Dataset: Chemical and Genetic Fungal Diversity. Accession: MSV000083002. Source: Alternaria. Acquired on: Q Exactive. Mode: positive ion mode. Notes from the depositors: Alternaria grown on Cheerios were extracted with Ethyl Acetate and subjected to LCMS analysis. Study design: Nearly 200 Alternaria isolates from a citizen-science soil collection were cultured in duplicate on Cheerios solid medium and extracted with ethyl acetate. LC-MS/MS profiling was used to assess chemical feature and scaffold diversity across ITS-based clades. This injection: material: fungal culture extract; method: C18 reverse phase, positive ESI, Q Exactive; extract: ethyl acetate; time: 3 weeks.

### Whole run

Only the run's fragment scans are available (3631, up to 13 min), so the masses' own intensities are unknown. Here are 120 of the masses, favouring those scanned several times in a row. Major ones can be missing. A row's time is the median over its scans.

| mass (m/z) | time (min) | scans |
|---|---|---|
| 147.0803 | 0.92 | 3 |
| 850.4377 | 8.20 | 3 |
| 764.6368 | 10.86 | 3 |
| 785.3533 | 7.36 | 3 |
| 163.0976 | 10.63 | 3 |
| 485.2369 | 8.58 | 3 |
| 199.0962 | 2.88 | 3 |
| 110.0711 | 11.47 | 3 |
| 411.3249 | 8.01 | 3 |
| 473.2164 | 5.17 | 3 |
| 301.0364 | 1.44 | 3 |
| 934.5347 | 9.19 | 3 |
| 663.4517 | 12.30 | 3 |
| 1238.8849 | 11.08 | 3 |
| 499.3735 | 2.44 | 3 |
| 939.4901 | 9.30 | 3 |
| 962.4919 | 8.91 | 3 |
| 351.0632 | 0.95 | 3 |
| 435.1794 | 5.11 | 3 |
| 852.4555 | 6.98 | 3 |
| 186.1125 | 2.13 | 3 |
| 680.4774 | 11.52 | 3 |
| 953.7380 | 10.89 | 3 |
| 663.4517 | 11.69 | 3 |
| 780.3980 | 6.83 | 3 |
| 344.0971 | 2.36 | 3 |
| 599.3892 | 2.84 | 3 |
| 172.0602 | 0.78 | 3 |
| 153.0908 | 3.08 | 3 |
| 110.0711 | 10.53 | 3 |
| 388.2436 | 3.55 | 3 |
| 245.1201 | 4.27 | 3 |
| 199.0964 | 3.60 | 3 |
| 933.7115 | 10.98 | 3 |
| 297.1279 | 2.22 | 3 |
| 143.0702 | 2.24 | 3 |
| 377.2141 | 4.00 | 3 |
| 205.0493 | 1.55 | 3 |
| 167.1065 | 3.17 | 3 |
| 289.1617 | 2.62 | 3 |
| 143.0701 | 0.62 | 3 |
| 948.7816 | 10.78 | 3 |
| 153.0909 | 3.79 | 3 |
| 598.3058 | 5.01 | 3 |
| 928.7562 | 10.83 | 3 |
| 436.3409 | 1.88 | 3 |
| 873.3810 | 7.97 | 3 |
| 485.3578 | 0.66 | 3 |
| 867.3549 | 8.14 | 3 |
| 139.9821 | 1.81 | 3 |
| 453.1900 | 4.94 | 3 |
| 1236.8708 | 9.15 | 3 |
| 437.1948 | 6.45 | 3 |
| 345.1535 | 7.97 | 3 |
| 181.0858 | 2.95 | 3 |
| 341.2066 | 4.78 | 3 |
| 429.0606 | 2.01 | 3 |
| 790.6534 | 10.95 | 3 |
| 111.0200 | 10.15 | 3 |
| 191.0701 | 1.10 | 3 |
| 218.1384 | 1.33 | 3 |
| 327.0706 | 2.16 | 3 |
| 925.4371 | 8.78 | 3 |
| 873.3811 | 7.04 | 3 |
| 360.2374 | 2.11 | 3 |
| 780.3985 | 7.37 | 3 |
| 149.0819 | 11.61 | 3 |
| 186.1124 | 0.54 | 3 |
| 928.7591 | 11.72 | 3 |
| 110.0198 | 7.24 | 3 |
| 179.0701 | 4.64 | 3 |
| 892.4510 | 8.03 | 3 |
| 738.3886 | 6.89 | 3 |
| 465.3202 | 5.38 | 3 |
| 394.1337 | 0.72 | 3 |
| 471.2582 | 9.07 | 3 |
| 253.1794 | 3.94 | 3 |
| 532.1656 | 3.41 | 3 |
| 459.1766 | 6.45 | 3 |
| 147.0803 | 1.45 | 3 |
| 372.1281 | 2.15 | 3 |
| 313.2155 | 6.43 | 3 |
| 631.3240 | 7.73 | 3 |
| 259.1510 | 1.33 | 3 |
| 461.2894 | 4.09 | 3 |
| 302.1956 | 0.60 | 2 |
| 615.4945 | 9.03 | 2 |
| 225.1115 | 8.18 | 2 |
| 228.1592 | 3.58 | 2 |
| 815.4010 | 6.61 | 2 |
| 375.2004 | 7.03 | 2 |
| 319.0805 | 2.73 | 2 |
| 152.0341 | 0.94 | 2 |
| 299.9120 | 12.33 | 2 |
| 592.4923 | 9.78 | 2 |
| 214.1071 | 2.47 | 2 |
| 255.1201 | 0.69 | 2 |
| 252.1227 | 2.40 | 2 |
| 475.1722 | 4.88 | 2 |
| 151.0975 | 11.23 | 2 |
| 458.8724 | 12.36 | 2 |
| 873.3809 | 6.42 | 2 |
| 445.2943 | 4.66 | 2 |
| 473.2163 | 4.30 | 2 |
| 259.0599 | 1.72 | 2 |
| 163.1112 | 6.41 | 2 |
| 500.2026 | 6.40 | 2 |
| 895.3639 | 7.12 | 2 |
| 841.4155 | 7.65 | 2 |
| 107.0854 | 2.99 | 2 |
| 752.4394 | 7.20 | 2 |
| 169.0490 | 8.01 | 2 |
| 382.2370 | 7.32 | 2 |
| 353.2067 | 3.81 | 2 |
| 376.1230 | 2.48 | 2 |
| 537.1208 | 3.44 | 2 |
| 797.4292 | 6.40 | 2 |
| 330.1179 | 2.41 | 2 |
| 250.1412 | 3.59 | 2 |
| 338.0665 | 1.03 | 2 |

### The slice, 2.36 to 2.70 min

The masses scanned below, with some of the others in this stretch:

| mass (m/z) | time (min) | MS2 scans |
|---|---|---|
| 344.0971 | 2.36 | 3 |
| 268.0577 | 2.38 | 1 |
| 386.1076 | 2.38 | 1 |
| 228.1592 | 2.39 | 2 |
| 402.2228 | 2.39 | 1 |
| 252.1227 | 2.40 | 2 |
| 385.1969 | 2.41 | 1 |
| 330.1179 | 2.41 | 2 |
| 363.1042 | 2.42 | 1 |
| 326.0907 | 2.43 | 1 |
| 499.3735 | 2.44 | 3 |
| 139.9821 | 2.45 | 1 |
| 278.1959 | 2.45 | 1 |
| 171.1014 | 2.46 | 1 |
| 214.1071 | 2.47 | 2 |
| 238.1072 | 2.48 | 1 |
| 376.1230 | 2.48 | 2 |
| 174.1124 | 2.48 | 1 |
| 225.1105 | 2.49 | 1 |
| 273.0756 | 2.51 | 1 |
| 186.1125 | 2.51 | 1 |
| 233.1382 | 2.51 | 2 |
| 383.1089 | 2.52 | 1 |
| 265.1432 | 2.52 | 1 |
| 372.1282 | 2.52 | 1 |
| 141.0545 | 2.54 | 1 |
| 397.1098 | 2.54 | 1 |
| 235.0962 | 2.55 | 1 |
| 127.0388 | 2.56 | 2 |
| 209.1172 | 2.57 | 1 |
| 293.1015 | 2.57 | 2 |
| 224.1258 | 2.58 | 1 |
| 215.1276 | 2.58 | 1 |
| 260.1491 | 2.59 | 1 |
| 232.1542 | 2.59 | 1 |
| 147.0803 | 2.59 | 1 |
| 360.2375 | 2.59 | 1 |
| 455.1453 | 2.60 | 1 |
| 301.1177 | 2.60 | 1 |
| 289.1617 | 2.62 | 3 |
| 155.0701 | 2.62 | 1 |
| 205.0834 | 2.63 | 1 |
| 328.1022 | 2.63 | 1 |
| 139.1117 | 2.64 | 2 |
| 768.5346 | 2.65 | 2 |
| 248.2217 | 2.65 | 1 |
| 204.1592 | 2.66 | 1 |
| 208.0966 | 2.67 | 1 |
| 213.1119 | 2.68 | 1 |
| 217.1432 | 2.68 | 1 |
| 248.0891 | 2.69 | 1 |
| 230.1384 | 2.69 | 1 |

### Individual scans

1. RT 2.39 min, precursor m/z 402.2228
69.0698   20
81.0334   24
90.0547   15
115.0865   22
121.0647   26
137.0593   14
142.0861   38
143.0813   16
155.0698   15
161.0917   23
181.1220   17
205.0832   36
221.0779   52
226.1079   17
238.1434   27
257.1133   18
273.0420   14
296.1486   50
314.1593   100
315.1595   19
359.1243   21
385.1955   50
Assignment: Best ion formula, uncertain: C18H32N3O7+. Estimated probability 0.90.
Assigned peaks: 385.1955 C18H29N2O7+; 314.1593 C15H24NO6+; 296.1486 C15H22NO5+; 257.1133 C11H17N2O5+; 238.1434 C13H20NO3+; 226.1079 C11H16NO4+; 181.1220 C11H17O2+; 161.0917 C6H13N2O3+; 155.0698 C8H11O3+; 143.0813 C6H11N2O2+; 142.0861 C7H12NO2+; 137.0593 C8H9O2+; 121.0647 C8H9O+; 115.0865 C5H11N2O+; 90.0547 C3H8NO2+; 81.0334 C5H5O+; 69.0698 C5H9+

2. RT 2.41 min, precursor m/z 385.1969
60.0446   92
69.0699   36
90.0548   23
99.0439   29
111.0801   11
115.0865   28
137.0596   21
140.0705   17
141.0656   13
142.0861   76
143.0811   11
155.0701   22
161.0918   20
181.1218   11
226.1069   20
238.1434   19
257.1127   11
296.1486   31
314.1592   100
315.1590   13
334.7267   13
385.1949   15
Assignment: Best ion formula, uncertain: C18H29N2O7+. Another ion of the same compound would help confirm this. Estimated probability 0.66.
Assigned peaks: 385.1949 precursor; 314.1592 C15H24NO6+; 296.1486 C15H22NO5+; 257.1127 C11H17N2O5+; 238.1434 C13H20NO3+; 226.1069 C11H16NO4+; 181.1218 C11H17O2+; 161.0918 C6H13N2O3+; 155.0701 C8H11O3+; 143.0811 C6H11N2O2+; 142.0861 C7H12NO2+; 141.0656 C6H9N2O2+; 140.0705 C7H10NO2+; 137.0596 C8H9O2+; 115.0865 C5H11N2O+; 111.0801 C7H11O+; 99.0439 C5H7O2+; 90.0548 C3H8NO2+; 69.0699 C5H9+; 60.0446 C2H6NO+

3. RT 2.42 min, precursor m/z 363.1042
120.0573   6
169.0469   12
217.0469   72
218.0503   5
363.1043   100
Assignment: Ion C16H20NaO8+, likely [M+Na]+ of C16H20O8; structure open. Estimated probability 0.99.
Assigned peaks: 363.1043 precursor; 217.0469 C10H10NaO4+; 169.0469 C6H10NaO4+

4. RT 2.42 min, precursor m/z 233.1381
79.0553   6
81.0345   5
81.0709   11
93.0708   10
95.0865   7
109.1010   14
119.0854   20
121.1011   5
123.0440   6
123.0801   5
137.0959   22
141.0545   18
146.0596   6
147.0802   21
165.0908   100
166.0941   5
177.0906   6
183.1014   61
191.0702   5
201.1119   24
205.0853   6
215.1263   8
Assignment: Ion C11H21O5+, likely [M+H]+ of C11H20O5; structure open. Estimated probability 0.96.
Assigned peaks: 201.1119 C10H17O4+; 183.1014 C10H15O3+; 165.0908 C10H13O2+; 147.0802 C10H11O+; 137.0959 C9H13O+; 123.0801 C8H11O+; 123.0440 C7H7O2+; 121.1011 C9H13+; 119.0854 C9H11+; 109.1010 C8H13+

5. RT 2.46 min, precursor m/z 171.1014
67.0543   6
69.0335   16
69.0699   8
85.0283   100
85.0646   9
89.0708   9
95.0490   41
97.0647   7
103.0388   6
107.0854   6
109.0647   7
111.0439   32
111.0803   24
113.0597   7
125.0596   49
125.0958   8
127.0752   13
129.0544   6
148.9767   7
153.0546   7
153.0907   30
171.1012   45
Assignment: Ion C9H15O3+, likely [M+H]+ of C9H14O3; structure open. Estimated probability 0.95.
Chance of each structure for C9H14O3 [M+H]+: CC1=CC(=O)CC(CC(C)O)O1 (in silico) (0.11); 7-methyl-1,6-dioxaspiro[4.5]decan-9-one, CC1CC(=O)CC2(CCCO2)O1 (0.03); something else (0.86)
Assigned peaks: 171.1012 precursor; 153.0907 C9H13O2+; 129.0544 C6H9O3+; 127.0752 C7H11O2+; 125.0958 C8H13O+; 125.0596 C7H9O2+; 113.0597 C6H9O2+; 111.0803 C7H11O+; 111.0439 C6H7O2+; 109.0647 C7H9O+; 107.0854 C8H11+; 103.0388 C4H7O3+; 97.0647 C6H9O+; 95.0490 C6H7O+; 85.0646 C5H9O+; 85.0283 C4H5O2+; 69.0699 C5H9+; 69.0335 C4H5O+; 67.0543 C5H7+

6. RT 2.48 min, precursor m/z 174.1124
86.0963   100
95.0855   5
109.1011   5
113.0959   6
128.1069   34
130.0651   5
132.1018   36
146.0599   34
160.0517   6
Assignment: Tentatively N-acetyl-l-leucine, CC(=O)NC(CC(C)C)C(=O)O or a related isomer (C8H15NO3, [M+H]+). Estimated probability 0.62.
Assigned peaks: 132.1018 C6H14NO2+; 128.1069 C7H14NO+; 113.0959 C7H13O+; 95.0855 C7H11+; 86.0963 C5H12N+

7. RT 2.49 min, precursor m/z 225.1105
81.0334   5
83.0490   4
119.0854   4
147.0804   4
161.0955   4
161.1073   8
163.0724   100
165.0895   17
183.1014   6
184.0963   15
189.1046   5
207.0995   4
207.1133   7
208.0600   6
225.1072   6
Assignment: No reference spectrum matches. Formula: undetermined. Losses from the precursor: C2H4O2 to 165.0895. Small ions: 161.1073 C10H13N2+.

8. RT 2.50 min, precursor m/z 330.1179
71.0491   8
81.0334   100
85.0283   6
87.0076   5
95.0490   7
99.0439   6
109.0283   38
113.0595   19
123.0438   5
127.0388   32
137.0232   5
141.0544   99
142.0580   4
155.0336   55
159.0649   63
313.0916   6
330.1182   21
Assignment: The ion is C14H20NO8+. Estimated probability 1.00.
Assigned peaks: 330.1182 precursor; 313.0916 C14H17O8+; 159.0649 C7H11O4+; 155.0336 C7H7O4+; 141.0544 C7H9O3+; 137.0232 C7H5O3+; 127.0388 C6H7O3+; 123.0438 C7H7O2+; 113.0595 C6H9O2+; 109.0283 C6H5O2+; 99.0439 C5H7O2+; 95.0490 C6H7O+; 87.0076 C3H3O3+; 85.0283 C4H5O2+; 81.0334 C5H5O+; 71.0491 C4H7O+

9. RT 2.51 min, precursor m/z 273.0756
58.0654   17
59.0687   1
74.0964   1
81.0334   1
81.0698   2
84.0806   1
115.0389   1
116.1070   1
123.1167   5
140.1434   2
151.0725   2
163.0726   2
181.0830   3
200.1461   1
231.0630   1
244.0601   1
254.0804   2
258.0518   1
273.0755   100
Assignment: Best ion formula, uncertain: C15H13O5+.

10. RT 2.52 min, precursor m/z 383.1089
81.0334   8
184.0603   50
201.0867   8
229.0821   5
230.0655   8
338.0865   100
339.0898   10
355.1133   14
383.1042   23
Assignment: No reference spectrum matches. Ranked ion formulas (unconfirmed): C16H19N2O9+, score 0.26. Losses from the precursor: CO to 355.1133, CH3NO to 338.0865. Small ions: 81.0334 C5H5O+.

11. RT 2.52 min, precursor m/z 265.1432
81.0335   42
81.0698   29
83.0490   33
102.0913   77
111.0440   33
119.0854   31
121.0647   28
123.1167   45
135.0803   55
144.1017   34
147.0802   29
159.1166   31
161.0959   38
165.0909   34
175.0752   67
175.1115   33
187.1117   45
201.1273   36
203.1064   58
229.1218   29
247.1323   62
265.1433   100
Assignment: Ion C15H21O4+, likely [M+H]+ of C15H20O4; structure open. Estimated probability 0.84.
Assigned peaks: 265.1433 precursor; 247.1323 C15H19O3+; 229.1218 C15H17O2+; 203.1064 C13H15O2+; 201.1273 C14H17O+; 187.1117 C13H15O+; 175.1115 C12H15O+; 175.0752 C11H11O2+; 165.0909 C10H13O2+; 161.0959 C11H13O+; 159.1166 C12H15+; 147.0802 C10H11O+; 135.0803 C9H11O+; 123.1167 C9H15+; 121.0647 C8H9O+; 119.0854 C9H11+; 111.0440 C6H7O2+; 83.0490 C5H7O+; 81.0698 C6H9+; 81.0335 C5H5O+

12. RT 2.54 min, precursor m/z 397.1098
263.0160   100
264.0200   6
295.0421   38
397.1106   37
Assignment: Best ion formula, uncertain: C16H22NaO10+. Estimated probability 0.51.
Assigned peaks: 397.1106 precursor; 295.0421 C11H12NaO8+; 263.0160 C10H8NaO7+

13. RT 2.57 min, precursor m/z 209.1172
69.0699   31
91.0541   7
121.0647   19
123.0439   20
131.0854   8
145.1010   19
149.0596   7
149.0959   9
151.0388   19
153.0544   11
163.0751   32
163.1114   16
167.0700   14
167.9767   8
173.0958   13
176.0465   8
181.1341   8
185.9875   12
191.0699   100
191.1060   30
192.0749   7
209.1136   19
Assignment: The ion is C12H17O3+. Estimated probability 1.00.
Assigned peaks: 191.1060 C12H15O2+; 173.0958 C12H13O+; 167.0700 C9H11O3+; 163.1114 C11H15O+; 163.0751 C10H11O2+; 153.0544 C8H9O3+; 151.0388 C8H7O3+; 149.0959 C10H13O+; 149.0596 C9H9O2+; 145.1010 C11H13+; 131.0854 C10H11+; 123.0439 C7H7O2+; 121.0647 C8H9O+; 91.0541 C7H7+; 69.0699 C5H9+

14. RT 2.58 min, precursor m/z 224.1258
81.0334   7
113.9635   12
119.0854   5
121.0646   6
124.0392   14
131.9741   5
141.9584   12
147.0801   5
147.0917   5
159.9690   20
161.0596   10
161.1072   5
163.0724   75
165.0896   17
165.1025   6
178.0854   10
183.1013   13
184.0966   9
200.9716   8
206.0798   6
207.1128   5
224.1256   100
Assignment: Best ion formula, uncertain: C10H19NNaO3+. Another ion of the same compound would help confirm this.

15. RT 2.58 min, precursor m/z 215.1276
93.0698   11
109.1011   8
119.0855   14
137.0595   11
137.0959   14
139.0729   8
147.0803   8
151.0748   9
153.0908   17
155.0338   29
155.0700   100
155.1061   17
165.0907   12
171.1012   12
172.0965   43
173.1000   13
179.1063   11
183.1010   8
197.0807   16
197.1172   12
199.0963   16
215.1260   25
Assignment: Ion C11H19O4+, likely [M+H]+ of C11H18O4; structure open. Estimated probability 0.91.
Assigned peaks: 215.1260 precursor; 199.0963 C10H15O4+; 197.1172 C11H17O3+; 183.1010 C10H15O3+; 179.1063 C11H15O2+; 171.1012 C9H15O3+; 165.0907 C10H13O2+; 155.1061 C9H15O2+; 155.0700 C8H11O3+; 153.0908 C9H13O2+; 151.0748 C9H11O2+; 147.0803 C10H11O+; 137.0959 C9H13O+; 137.0595 C8H9O2+; 119.0855 C9H11+; 109.1011 C8H13+; 93.0698 C7H9+

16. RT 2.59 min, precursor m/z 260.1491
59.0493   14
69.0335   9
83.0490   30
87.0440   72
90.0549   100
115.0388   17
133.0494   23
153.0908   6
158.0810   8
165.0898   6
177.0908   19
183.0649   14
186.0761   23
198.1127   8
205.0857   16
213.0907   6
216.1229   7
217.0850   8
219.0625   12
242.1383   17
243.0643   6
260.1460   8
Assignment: The ion is C12H22NO5+. Estimated probability 0.99.
Assigned peaks: 260.1460 precursor; 242.1383 C12H20NO4+; 216.1229 C10H18NO4+; 198.1127 C10H16NO3+; 186.0761 C8H12NO4+; 183.0649 C9H11O4+; 177.0908 C11H13O2+; 158.0810 C7H12NO3+; 153.0908 C9H13O2+; 133.0494 C5H9O4+; 115.0388 C5H7O3+; 90.0549 C3H8NO2+; 87.0440 C4H7O2+; 83.0490 C5H7O+; 69.0335 C4H5O+; 59.0493 C3H7O+

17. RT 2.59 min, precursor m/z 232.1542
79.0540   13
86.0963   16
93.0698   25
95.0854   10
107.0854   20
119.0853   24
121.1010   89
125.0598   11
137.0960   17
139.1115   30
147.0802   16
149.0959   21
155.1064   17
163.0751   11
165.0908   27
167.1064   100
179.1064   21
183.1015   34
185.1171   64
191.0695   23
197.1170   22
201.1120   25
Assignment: Comes out with scan 15, and together they fit one molecule, C11H18O4, as [M+H]+ there and [M+NH4]+ here. That would make the ion C11H22NO4+.
Assigned peaks: 201.1120 C10H17O4+; 197.1170 C11H17O3+; 185.1171 C10H17O3+; 183.1015 C10H15O3+; 179.1064 C11H15O2+; 167.1064 C10H15O2+; 165.0908 C10H13O2+; 155.1064 C9H15O2+; 149.0959 C10H13O+; 147.0802 C10H11O+; 139.1115 C9H15O+; 137.0960 C9H13O+; 125.0598 C7H9O2+; 121.1010 C9H13+; 119.0853 C9H11+; 107.0854 C8H11+; 95.0854 C7H11+; 93.0698 C7H9+; 79.0540 C6H7+

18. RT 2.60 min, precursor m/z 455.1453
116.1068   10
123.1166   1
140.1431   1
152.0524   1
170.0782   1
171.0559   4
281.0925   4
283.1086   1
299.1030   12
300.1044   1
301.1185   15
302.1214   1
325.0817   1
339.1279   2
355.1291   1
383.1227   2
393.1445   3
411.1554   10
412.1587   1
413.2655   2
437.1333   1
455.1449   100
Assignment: Ion C18H28N2NaO8S+, likely [M+Na]+ of C18H28N2O8S; structure open. Estimated probability 0.81.
Assigned peaks: 455.1449 precursor; 437.1333 C18H26N2NaO7S+; 411.1554 C17H28N2NaO6S+; 393.1445 C17H26N2NaO5S+; 355.1291 C14H24N2NaO5S+; 339.1279 C14H22NNaO7+•; 325.0817 C12H18N2NaO5S+; 283.1086 C11H20N2NaO3S+; 170.0782 C6H13NNaO3+; 152.0524 C8H10NS+; 140.1431 C9H18N+; 123.1166 C9H15+; 116.1068 C6H14NO+

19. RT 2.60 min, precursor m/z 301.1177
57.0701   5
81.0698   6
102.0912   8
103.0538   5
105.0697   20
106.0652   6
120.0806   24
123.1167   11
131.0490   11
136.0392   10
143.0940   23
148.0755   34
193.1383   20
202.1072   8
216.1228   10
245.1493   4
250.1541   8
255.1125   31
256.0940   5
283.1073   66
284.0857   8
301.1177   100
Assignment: The ion is C16H17N2O4+. Estimated probability 1.00.
Assigned peaks: 301.1177 precursor; 283.1073 C16H15N2O3+; 255.1125 C15H15N2O2+; 148.0755 C9H10NO+; 136.0392 C7H6NO2+; 131.0490 C9H7O+; 120.0806 C8H10N+; 106.0652 C7H8N+; 105.0697 C8H9+; 103.0538 C8H7+; 81.0698 C6H9+; 57.0701 C4H9+

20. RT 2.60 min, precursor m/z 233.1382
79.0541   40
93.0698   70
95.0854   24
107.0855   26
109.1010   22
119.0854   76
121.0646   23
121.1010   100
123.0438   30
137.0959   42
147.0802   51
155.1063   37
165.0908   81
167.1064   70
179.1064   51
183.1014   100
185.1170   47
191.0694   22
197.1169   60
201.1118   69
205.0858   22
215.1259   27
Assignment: Ion C11H21O5+; neutral C11H20O5, RDBE 2; structure open.
Assigned peaks: 201.1118 C10H17O4+; 197.1169 C11H17O3+; 185.1170 C10H17O3+; 183.1014 C10H15O3+; 179.1064 C11H15O2+; 167.1064 C10H15O2+; 165.0908 C10H13O2+; 155.1063 C9H15O2+; 147.0802 C10H11O+; 137.0959 C9H13O+; 123.0438 C7H7O2+; 121.1010 C9H13+; 121.0646 C8H9O+; 119.0854 C9H11+; 109.1010 C8H13+; 107.0855 C8H11+; 95.0854 C7H11+; 93.0698 C7H9+; 79.0541 C6H7+

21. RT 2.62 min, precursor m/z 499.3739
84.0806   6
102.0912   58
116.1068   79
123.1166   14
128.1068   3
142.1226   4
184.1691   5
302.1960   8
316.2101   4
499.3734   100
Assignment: Ion C27H51N2O6+, likely [M+H]+ of C27H50N2O6; structure open. Estimated probability 0.97.
Assigned peaks: 499.3734 precursor; 302.1960 C15H28NO5+; 184.1691 C11H22NO+; 142.1226 C8H16NO+; 128.1068 C7H14NO+; 123.1166 C9H15+; 116.1068 C6H14NO+; 102.0912 C5H12NO+; 84.0806 C5H10N+

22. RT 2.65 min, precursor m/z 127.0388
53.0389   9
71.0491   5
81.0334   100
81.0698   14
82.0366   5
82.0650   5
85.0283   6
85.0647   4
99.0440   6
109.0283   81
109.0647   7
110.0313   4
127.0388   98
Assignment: The ion is C6H7O3+. Estimated probability 1.00.
Assigned peaks: 127.0388 precursor; 109.0283 C6H5O2+; 99.0440 C5H7O2+; 85.0283 C4H5O2+; 81.0334 C5H5O+; 71.0491 C4H7O+; 53.0389 C4H5+

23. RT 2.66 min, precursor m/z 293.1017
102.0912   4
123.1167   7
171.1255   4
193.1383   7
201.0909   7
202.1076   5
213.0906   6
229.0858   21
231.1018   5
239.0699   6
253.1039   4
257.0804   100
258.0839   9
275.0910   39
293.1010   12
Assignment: [M+H]+ of C15H16O6. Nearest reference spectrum Altenuene, COc1cc(O)c2c(c1)C1=CC(O)C(O)CC1(C)OC2=O; the fit is partial, so an isomer is as likely.
Assigned peaks: 293.1010 precursor; 275.0910 C15H15O5+; 257.0804 C15H13O4+; 239.0699 C15H11O3+; 231.1018 C14H15O3+; 229.0858 C14H13O3+; 213.0906 C14H13O2+

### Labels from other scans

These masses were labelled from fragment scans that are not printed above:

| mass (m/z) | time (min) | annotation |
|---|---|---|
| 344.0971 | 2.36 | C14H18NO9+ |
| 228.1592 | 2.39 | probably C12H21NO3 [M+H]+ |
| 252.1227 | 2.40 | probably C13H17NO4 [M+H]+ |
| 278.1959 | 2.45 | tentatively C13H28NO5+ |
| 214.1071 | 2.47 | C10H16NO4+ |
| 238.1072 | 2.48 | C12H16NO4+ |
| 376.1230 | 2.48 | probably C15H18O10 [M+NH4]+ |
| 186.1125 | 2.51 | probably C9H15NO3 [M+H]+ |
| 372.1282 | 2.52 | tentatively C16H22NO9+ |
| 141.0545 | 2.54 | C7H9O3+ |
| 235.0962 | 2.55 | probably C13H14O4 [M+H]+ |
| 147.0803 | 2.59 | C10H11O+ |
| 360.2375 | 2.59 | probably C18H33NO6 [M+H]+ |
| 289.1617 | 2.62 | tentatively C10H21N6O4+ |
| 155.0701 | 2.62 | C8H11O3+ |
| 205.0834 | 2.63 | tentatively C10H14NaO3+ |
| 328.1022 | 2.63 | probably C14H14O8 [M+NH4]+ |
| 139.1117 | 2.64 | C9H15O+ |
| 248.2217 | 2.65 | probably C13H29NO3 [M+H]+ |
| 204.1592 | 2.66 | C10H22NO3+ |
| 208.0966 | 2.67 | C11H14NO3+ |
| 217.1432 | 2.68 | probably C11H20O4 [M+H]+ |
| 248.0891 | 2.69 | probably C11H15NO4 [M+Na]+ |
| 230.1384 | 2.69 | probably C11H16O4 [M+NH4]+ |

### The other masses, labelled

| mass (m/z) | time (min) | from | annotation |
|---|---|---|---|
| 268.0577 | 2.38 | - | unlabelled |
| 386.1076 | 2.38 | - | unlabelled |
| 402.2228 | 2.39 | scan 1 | tentatively C18H32N3O7+ |
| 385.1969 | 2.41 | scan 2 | tentatively C18H29N2O7+ |
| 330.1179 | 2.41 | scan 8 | C14H20NO8+ |
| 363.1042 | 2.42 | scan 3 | probably C16H20O8 [M+Na]+ |
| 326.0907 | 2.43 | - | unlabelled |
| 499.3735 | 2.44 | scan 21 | probably C27H50N2O6 [M+H]+ |
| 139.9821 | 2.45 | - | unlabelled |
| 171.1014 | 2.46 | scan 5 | probably C9H14O3 [M+H]+ |
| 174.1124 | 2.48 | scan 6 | tentatively N-acetyl-l-leucine or an isomer, C8H15NO3 [M+H]+ |
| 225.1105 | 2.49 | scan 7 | unlabelled |
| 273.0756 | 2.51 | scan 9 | tentatively C15H13O5+ |
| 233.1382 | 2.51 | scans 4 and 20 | probably C11H20O5 [M+H]+ |
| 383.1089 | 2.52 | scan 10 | unlabelled |
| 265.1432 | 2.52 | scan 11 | probably C15H20O4 [M+H]+ |
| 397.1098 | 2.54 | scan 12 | tentatively C16H22NaO10+ |
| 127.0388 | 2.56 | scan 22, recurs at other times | C6H7O3+ (perhaps background, or a peak's tail) |
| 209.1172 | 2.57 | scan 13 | C12H17O3+ |
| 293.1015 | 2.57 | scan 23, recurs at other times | tentatively Altenuene or an isomer, C15H16O6 [M+H]+ (perhaps background, or a peak's tail) |
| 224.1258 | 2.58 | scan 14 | tentatively C10H19NNaO3+ |
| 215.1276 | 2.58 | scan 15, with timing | probably [M+H]+ of the molecule that gives 232.1542 (C11H18O4) |
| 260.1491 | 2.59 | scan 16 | C12H22NO5+ |
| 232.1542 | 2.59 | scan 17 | probably C11H18O4 [M+NH4]+ |
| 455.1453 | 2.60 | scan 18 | probably C18H28N2O8S [M+Na]+ |
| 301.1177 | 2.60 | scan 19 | C16H17N2O4+ |
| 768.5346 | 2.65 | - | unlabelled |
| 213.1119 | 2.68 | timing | probably [M+H]+ of the molecule that gives 230.1384 (C11H16O4) |

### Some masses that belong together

- At 2.59 min, 2 masses probably come from one molecule, C11H18O4: 232.1542 [M+NH4]+ and 215.1276 [M+H]+.
- At 2.69 min, 2 masses probably come from one molecule, C11H16O4: 230.1384 [M+NH4]+ and 213.1119 [M+H]+.